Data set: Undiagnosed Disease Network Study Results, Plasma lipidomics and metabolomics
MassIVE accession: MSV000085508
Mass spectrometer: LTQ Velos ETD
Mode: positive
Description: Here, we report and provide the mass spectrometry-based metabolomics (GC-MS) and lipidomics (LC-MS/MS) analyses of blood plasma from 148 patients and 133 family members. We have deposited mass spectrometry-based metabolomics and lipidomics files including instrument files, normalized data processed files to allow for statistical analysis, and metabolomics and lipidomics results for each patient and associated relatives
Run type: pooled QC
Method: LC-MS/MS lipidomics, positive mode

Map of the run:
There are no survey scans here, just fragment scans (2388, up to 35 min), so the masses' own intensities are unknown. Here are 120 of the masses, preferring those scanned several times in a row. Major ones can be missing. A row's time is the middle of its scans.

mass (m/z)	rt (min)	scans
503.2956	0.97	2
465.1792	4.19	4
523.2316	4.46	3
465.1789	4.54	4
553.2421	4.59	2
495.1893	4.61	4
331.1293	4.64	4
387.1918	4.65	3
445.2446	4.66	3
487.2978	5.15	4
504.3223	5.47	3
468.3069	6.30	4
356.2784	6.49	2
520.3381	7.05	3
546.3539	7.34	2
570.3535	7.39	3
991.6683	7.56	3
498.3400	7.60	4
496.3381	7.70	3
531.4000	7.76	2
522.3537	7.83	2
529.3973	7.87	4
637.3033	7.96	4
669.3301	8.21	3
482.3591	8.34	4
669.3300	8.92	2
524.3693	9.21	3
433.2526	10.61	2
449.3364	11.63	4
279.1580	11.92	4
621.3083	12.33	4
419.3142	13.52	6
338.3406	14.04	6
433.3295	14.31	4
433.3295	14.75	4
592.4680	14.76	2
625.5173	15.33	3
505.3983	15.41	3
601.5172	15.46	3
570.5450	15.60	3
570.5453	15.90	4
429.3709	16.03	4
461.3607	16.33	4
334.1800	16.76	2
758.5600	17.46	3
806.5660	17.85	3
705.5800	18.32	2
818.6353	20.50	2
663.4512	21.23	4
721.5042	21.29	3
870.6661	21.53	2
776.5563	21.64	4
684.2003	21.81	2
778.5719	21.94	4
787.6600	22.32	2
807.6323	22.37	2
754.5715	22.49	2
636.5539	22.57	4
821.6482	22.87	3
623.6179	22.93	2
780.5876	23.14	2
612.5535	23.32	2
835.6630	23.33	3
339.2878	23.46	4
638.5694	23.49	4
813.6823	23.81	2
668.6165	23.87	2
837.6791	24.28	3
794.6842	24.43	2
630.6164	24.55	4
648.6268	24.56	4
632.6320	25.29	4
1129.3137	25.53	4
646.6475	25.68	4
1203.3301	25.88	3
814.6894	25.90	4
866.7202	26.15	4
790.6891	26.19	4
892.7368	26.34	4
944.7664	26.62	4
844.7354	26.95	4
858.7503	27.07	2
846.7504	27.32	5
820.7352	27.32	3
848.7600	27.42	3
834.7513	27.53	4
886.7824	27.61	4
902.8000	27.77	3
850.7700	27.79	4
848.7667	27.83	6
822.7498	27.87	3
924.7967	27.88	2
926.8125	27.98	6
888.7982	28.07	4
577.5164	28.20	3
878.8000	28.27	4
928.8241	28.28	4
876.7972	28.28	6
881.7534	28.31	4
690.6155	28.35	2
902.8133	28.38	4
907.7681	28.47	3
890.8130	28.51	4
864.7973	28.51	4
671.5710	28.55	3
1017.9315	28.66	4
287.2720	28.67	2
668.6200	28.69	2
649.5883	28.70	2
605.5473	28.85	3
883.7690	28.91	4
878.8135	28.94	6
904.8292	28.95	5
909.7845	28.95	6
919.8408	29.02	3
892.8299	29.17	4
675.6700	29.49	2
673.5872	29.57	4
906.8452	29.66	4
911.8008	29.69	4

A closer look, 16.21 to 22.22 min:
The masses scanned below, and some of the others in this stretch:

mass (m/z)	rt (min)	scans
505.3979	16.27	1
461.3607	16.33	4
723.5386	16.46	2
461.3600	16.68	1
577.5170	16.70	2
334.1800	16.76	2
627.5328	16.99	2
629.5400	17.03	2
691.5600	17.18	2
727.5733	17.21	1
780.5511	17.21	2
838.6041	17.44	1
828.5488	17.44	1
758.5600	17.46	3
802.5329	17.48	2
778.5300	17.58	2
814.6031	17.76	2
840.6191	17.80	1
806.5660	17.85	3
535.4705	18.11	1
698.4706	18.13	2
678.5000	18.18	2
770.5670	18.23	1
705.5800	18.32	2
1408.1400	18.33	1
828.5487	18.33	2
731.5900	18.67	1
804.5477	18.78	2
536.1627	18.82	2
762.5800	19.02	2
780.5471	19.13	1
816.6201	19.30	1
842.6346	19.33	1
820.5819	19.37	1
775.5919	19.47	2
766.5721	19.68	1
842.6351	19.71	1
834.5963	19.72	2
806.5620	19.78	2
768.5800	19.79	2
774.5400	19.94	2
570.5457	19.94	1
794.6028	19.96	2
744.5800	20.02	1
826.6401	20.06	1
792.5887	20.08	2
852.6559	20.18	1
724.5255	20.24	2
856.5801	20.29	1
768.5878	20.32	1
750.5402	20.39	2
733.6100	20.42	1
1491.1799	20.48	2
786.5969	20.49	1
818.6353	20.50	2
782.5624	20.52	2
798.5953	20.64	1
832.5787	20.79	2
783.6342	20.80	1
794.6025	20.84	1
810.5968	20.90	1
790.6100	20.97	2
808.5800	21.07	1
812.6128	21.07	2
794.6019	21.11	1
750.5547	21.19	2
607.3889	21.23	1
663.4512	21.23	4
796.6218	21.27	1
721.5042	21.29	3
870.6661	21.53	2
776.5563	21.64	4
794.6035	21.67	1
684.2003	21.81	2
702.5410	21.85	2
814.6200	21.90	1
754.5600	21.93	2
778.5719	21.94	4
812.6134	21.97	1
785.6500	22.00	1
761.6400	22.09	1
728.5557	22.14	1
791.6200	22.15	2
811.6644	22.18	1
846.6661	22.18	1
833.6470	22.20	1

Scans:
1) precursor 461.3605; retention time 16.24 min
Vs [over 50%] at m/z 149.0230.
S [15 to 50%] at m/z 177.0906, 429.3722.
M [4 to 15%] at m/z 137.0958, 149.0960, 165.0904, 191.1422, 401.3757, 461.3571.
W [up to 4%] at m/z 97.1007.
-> Best ion formula, uncertain: C29H49O4+.
Peaks: 461.3571 = precursor; 191.1422 = C13H19O+; 177.0906 = C11H13O2+; 165.0904 = C10H13O2+; 149.0960 = C10H13O+; 149.0230 = C8H5O3+; 137.0958 = C9H13O+

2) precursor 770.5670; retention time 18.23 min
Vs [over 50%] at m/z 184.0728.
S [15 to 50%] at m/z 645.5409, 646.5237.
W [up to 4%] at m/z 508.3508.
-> Best ion formula, uncertain: C43H81NO8P+.
Peaks: 184.0728 = C5H15NO4P+

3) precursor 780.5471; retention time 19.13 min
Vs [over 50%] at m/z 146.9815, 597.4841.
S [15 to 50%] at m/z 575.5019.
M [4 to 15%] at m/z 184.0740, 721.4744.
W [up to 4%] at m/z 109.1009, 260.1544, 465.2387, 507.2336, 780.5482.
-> C42H80NNaO8P+; most likely C42H80NO8P as [M+Na]+. No structure assigned. Class: Glycerophospholipids.
Peaks: 780.5482 = precursor; 721.4744 = C39H71NaO8P+ (loss of C3H9N); 575.5019 = C37H67O4+; 146.9815 = C2H5NaO4P+

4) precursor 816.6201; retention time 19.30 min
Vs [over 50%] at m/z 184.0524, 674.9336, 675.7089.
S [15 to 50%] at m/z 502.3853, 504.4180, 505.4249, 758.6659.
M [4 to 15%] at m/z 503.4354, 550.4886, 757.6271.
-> Best ion formula, uncertain: C44H87N3O8P+. This ion alone may not settle the call.

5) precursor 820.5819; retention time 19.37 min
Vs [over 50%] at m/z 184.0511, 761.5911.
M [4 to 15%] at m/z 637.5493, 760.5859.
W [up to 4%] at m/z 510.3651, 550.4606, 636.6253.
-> Best ion formula, uncertain: C47H83NO8P+.

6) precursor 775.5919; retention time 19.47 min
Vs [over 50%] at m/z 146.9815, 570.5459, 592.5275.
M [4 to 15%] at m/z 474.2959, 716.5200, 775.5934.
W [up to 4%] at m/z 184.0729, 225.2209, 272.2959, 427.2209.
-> Best ion formula, uncertain: C42H84N2O8P+. A better scan would help confirm this.
Peaks: 775.5934 = precursor; 716.5200 = C39H75NO8P+ (loss of C3H9N); 592.5275 = C37H70NO4+; 474.2959 = C24H45NO6P+

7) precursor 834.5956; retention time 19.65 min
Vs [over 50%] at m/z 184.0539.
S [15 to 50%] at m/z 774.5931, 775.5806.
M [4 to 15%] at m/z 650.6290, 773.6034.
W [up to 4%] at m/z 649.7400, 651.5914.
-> Best ion formula, uncertain: C48H85NO8P+. A better scan would help confirm this.

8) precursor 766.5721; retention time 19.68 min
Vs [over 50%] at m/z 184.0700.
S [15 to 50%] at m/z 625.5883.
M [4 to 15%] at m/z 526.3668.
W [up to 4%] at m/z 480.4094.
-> The ion is C44H81NO7P+.

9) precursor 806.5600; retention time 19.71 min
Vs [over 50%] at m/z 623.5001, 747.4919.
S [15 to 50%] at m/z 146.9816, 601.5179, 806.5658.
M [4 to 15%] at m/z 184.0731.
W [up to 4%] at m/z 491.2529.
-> Probably PC 36:3, C44H82NO8P, as [M+Na]+.
Peaks: 806.5658 = precursor; 747.4919 = C41H73NaO8P+ (loss of C3H9N); 601.5179 = C39H69O4+; 146.9816 = C2H5NaO4P+

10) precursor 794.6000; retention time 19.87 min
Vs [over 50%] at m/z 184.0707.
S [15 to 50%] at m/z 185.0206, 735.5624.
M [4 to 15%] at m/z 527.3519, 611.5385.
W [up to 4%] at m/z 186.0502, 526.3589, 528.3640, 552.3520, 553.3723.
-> Best ion formula, uncertain: C46H85NO7P+. This ion alone may not settle the call.

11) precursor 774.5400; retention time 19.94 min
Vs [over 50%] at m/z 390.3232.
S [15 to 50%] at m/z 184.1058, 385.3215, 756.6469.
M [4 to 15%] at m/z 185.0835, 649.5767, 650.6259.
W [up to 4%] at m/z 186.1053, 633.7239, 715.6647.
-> Best ion formula, uncertain: C45H77NO7P+. A better scan would help confirm this.

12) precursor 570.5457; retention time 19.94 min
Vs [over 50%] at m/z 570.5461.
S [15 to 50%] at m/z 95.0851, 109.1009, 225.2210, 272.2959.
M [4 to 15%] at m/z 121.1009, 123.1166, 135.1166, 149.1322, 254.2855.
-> Best ion formula, uncertain: C35H72NO4+. A better scan would help confirm this.
Peaks: 570.5461 = precursor; 225.2210 = C15H29O+; 149.1322 = C11H17+; 135.1166 = C10H15+; 123.1166 = C9H15+; 121.1009 = C9H13+; 109.1009 = C8H13+; 95.0851 = C7H11+

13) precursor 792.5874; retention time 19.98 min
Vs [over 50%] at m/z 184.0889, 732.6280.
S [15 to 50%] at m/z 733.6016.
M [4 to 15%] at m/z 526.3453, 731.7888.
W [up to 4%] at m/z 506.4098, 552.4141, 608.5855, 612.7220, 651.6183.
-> Best ion formula, uncertain: C46H83NO7P+.

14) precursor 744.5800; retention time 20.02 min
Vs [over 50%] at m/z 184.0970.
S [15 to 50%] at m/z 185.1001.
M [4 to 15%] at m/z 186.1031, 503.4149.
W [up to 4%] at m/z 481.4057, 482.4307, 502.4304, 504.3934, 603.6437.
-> Tentatively the lipid PC O-34:3 (C42H80NO7P, [M+H]+). The selected precursor is its M+2 isotope peak.

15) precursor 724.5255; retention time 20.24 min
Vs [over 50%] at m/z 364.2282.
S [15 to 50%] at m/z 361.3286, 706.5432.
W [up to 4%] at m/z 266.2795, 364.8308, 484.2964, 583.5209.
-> Best ion formula, uncertain: C41H75NO7P+. A better scan would help confirm this.

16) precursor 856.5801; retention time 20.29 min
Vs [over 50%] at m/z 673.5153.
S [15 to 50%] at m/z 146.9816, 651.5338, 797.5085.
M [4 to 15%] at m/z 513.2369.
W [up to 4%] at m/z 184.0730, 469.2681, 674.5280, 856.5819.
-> Tentatively the lipid PC 40:6 (C48H84NO8P, [M+Na]+).
Peaks: 856.5819 = precursor; 797.5085 = C45H75NaO8P+ (loss of C3H9N); 651.5338 = C43H71O4+; 513.2369 = C27H39NaO6P+; 146.9816 = C2H5NaO4P+

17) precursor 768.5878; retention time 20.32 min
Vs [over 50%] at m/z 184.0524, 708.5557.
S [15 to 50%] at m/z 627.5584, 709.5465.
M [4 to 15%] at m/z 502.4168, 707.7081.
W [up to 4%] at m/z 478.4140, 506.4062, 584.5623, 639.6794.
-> Best ion formula, uncertain: C44H83NO7P+. A better scan would help confirm this.
Peaks: 627.5584 = C41H73NO3+•

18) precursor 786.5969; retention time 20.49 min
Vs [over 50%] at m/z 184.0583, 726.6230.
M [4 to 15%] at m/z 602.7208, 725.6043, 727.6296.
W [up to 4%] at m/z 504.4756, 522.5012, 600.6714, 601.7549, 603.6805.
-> Best ion formula, uncertain: C44H85NO8P+. A better scan would help confirm this.

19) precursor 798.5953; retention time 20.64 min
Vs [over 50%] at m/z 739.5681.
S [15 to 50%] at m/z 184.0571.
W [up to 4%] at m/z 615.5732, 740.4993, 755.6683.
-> Best ion formula, uncertain: C45H85NO8P+. A better scan would help confirm this.

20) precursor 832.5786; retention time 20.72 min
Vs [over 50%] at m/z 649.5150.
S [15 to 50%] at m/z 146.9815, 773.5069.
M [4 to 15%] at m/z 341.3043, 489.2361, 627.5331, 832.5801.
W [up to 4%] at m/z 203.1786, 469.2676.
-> Tentatively the lipid PC 38:4 (C46H84NO8P, [M+Na]+).
Peaks: 832.5801 = precursor; 773.5069 = C43H75NaO8P+ (loss of C3H9N); 627.5331 = C41H71O4+; 489.2361 = C25H39NaO6P+; 341.3043 = C21H41O3+; 146.9815 = C2H5NaO4P+

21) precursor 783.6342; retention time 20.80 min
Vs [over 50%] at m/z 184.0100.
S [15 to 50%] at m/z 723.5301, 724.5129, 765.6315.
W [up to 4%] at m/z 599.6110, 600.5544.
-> Best ion formula, uncertain: C45H88N2O6P+. A better scan would help confirm this.

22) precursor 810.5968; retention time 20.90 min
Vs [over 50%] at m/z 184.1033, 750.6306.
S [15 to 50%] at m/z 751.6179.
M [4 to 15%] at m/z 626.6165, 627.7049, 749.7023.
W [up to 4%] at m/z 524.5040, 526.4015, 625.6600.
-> Best ion formula, uncertain: C46H85NO8P+.

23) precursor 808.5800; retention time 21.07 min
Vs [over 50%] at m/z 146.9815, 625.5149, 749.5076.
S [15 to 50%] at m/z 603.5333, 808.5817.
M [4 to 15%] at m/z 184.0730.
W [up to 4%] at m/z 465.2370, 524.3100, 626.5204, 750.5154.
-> The ion is C44H84NNaO8P+.
Peaks: 808.5817 = precursor; 749.5076 = C41H75NaO8P+ (loss of C3H9N); 603.5333 = C39H71O4+; 146.9815 = C2H5NaO4P+

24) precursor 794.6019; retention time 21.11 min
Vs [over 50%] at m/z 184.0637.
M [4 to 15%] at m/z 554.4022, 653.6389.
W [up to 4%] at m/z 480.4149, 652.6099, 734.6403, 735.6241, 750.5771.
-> Tentatively the lipid PC 38:3 (C46H86NO8P, [M+H-H2O]+).

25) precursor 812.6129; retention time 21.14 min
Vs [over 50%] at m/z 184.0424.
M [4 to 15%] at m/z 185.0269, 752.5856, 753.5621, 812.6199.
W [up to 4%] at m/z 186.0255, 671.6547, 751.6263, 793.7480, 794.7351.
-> Best ion formula, uncertain: C46H87NO8P+. Class: Glycerophospholipids.

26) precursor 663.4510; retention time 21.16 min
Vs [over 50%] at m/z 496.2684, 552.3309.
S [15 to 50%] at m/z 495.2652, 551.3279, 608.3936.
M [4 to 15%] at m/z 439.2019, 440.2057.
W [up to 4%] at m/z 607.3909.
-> Likely Tris(2,4-di-tert-butylphenyl)phosphate, CC(C)(C)c1ccc(OP(=O)(Oc2ccc(C(C)(C)C)cc2C(C)(C)C)Oc2ccc(C(C)(C)C)cc2C(C)(C)C)c(C(C)(C)C)c1 (C42H63O4P, [M+H]+).

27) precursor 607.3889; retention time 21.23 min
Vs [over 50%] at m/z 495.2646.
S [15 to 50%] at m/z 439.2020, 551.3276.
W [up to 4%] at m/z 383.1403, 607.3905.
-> C38H56O4P+; most likely C38H55O4P as [M+H]+. No structure assigned. Class: Organic phosphoric acids and derivatives.
Chance of each structure for C38H55O4P [M+H]+: 16% CC(C)(C)c1ccc(OP(=O)(Oc2ccc(C(C)(C)C)cc2C(C)(C)C)Oc2ccc(C(C)(C)C)cc2C(C)(C)C)cc1 (in silico); 4% (2-tert-butylphenyl) bis(2,4-ditert-butylphenyl) phosphate, CC(C)(C)c1ccc(OP(=O)(Oc2ccccc2C(C)(C)C)Oc2ccc(C(C)(C)C)cc2C(C)(C)C)c(C(C)(C)C)c1; 80% not listed
Peaks: 607.3905 = precursor; 551.3276 = C34H48O4P+ (loss of C4H8); 495.2646 = C30H40O4P+; 439.2020 = C26H32O4P+

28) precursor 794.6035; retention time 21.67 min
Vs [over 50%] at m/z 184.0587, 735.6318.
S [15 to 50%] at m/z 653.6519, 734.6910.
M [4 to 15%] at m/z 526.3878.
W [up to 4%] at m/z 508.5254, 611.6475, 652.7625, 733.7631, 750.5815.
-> Best ion formula, uncertain: C46H85NO7P+. A better scan would help confirm this.

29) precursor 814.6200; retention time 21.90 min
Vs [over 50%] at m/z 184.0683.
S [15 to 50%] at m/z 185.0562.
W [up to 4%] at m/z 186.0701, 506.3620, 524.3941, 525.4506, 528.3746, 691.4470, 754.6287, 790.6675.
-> The ion is C46H87NO8P+. The selected precursor is its M+2 isotope peak.

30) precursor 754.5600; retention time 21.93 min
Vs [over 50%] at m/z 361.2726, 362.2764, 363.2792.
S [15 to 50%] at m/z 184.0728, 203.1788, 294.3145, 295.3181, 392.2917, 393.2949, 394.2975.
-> Not annotated.

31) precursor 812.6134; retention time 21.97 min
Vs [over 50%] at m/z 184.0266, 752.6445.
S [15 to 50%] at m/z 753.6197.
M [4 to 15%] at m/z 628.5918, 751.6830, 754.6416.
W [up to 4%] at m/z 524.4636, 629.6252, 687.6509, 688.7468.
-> Best ion formula, uncertain: C46H87NO8P+. A better scan would help confirm this.

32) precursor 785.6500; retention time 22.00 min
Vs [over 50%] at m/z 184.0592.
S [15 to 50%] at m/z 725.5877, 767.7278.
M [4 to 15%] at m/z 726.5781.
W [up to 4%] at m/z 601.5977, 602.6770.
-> The ion is C45H90N2O6P+. A better scan would help confirm this.

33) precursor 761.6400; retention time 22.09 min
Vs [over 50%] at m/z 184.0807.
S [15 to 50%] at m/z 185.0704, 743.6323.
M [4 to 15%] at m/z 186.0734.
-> Best ion formula, uncertain: C43H88N2O6P+. The selected precursor is its M+2 isotope peak.

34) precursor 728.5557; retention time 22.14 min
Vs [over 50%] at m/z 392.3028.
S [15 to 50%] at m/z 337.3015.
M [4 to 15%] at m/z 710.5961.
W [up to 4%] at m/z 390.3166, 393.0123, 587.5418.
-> Best ion formula, uncertain: C41H79NO7P+. A better scan would help confirm this.

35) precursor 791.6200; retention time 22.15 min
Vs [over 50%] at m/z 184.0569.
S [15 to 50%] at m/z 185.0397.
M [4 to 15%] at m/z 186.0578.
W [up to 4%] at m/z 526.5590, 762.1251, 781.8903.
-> Best ion formula, uncertain: C47H84NO8+.

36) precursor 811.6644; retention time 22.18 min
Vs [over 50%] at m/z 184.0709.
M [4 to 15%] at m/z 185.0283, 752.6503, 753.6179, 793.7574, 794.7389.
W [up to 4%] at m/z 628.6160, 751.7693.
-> Best ion formula, uncertain: C47H92N2O6P+. A better scan would help confirm this. Much of the strong signal is not assigned to this ion.

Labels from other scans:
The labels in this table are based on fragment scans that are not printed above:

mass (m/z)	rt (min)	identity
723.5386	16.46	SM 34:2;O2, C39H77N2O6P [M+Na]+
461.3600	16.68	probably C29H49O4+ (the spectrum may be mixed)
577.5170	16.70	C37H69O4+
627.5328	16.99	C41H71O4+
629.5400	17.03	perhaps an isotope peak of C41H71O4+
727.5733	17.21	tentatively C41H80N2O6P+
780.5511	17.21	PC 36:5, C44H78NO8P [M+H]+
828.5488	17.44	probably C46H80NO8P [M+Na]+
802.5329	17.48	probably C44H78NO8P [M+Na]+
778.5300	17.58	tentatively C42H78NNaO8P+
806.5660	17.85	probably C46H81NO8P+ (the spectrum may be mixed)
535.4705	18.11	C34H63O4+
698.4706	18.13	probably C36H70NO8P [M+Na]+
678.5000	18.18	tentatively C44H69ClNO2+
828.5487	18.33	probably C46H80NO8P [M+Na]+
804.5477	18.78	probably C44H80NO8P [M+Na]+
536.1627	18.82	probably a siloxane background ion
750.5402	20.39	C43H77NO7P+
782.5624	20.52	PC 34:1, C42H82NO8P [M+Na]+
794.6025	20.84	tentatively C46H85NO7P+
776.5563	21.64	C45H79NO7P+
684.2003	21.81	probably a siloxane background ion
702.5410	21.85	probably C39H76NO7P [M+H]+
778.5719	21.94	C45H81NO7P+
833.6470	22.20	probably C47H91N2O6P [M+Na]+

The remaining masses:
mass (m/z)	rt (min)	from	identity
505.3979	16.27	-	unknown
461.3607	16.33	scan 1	tentatively C29H49O4+
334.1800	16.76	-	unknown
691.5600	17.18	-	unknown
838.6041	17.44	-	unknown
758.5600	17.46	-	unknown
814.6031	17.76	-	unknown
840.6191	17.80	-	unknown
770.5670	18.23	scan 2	tentatively C43H81NO8P+
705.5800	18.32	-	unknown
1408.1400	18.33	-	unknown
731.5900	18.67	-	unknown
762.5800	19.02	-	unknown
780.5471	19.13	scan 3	probably C42H80NO8P [M+Na]+
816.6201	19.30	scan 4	tentatively C44H87N3O8P+
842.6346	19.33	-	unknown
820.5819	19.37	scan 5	tentatively C47H83NO8P+
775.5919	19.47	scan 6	tentatively C42H84N2O8P+
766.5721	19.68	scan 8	probably C44H81NO7P+
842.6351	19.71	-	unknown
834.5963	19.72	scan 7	tentatively C48H85NO8P+
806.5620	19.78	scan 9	likely PC 36:3, C44H82NO8P [M+Na]+
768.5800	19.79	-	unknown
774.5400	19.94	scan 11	tentatively C45H77NO7P+
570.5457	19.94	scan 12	tentatively C35H72NO4+
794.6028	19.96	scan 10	tentatively C46H85NO7P+
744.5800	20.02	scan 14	perhaps an isotope peak of C42H81NO7P+
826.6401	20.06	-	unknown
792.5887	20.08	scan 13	tentatively C46H83NO7P+
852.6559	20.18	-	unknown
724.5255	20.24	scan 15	tentatively C41H75NO7P+
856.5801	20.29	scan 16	tentatively PC 40:6, C48H84NO8P [M+Na]+
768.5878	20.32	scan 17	tentatively C44H83NO7P+
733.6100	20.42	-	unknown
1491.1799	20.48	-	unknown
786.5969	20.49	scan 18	tentatively C44H85NO8P+
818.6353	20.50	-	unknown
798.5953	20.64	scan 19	tentatively C45H85NO8P+
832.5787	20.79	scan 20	tentatively PC 38:4, C46H84NO8P [M+Na]+
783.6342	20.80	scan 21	tentatively C45H88N2O6P+
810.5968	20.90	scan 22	tentatively C46H85NO8P+
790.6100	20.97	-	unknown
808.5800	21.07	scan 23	C44H84NNaO8P+
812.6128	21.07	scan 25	tentatively C46H87NO8P+
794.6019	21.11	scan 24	tentatively PC 38:3, C46H86NO8P [M+H-H2O]+
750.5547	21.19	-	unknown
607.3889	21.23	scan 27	probably C38H55O4P [M+H]+
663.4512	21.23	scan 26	likely Tris(2,4-di-tert-butylphenyl)phosphate, C42H63O4P [M+H]+, usually a lab contaminant
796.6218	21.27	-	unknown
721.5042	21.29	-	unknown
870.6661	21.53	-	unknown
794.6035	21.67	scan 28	tentatively C46H85NO7P+
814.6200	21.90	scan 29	perhaps an isotope peak of C46H87NO8P+
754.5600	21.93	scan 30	unknown
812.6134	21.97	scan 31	tentatively C46H87NO8P+
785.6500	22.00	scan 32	probably C45H90N2O6P+
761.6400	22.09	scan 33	perhaps an isotope peak of C43H88N2O6P+
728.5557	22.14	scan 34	tentatively C41H79NO7P+
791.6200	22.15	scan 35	perhaps an isotope peak of C47H84NO8+
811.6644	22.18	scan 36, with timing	probably [M+H]+ of the molecule that gives 833.6470 (C47H91N2O6P)
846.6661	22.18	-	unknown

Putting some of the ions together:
- At 22.20 min, 2 masses probably come from one molecule, C47H91N2O6P: 833.6470 [M+Na]+ and 811.6644 [M+H]+.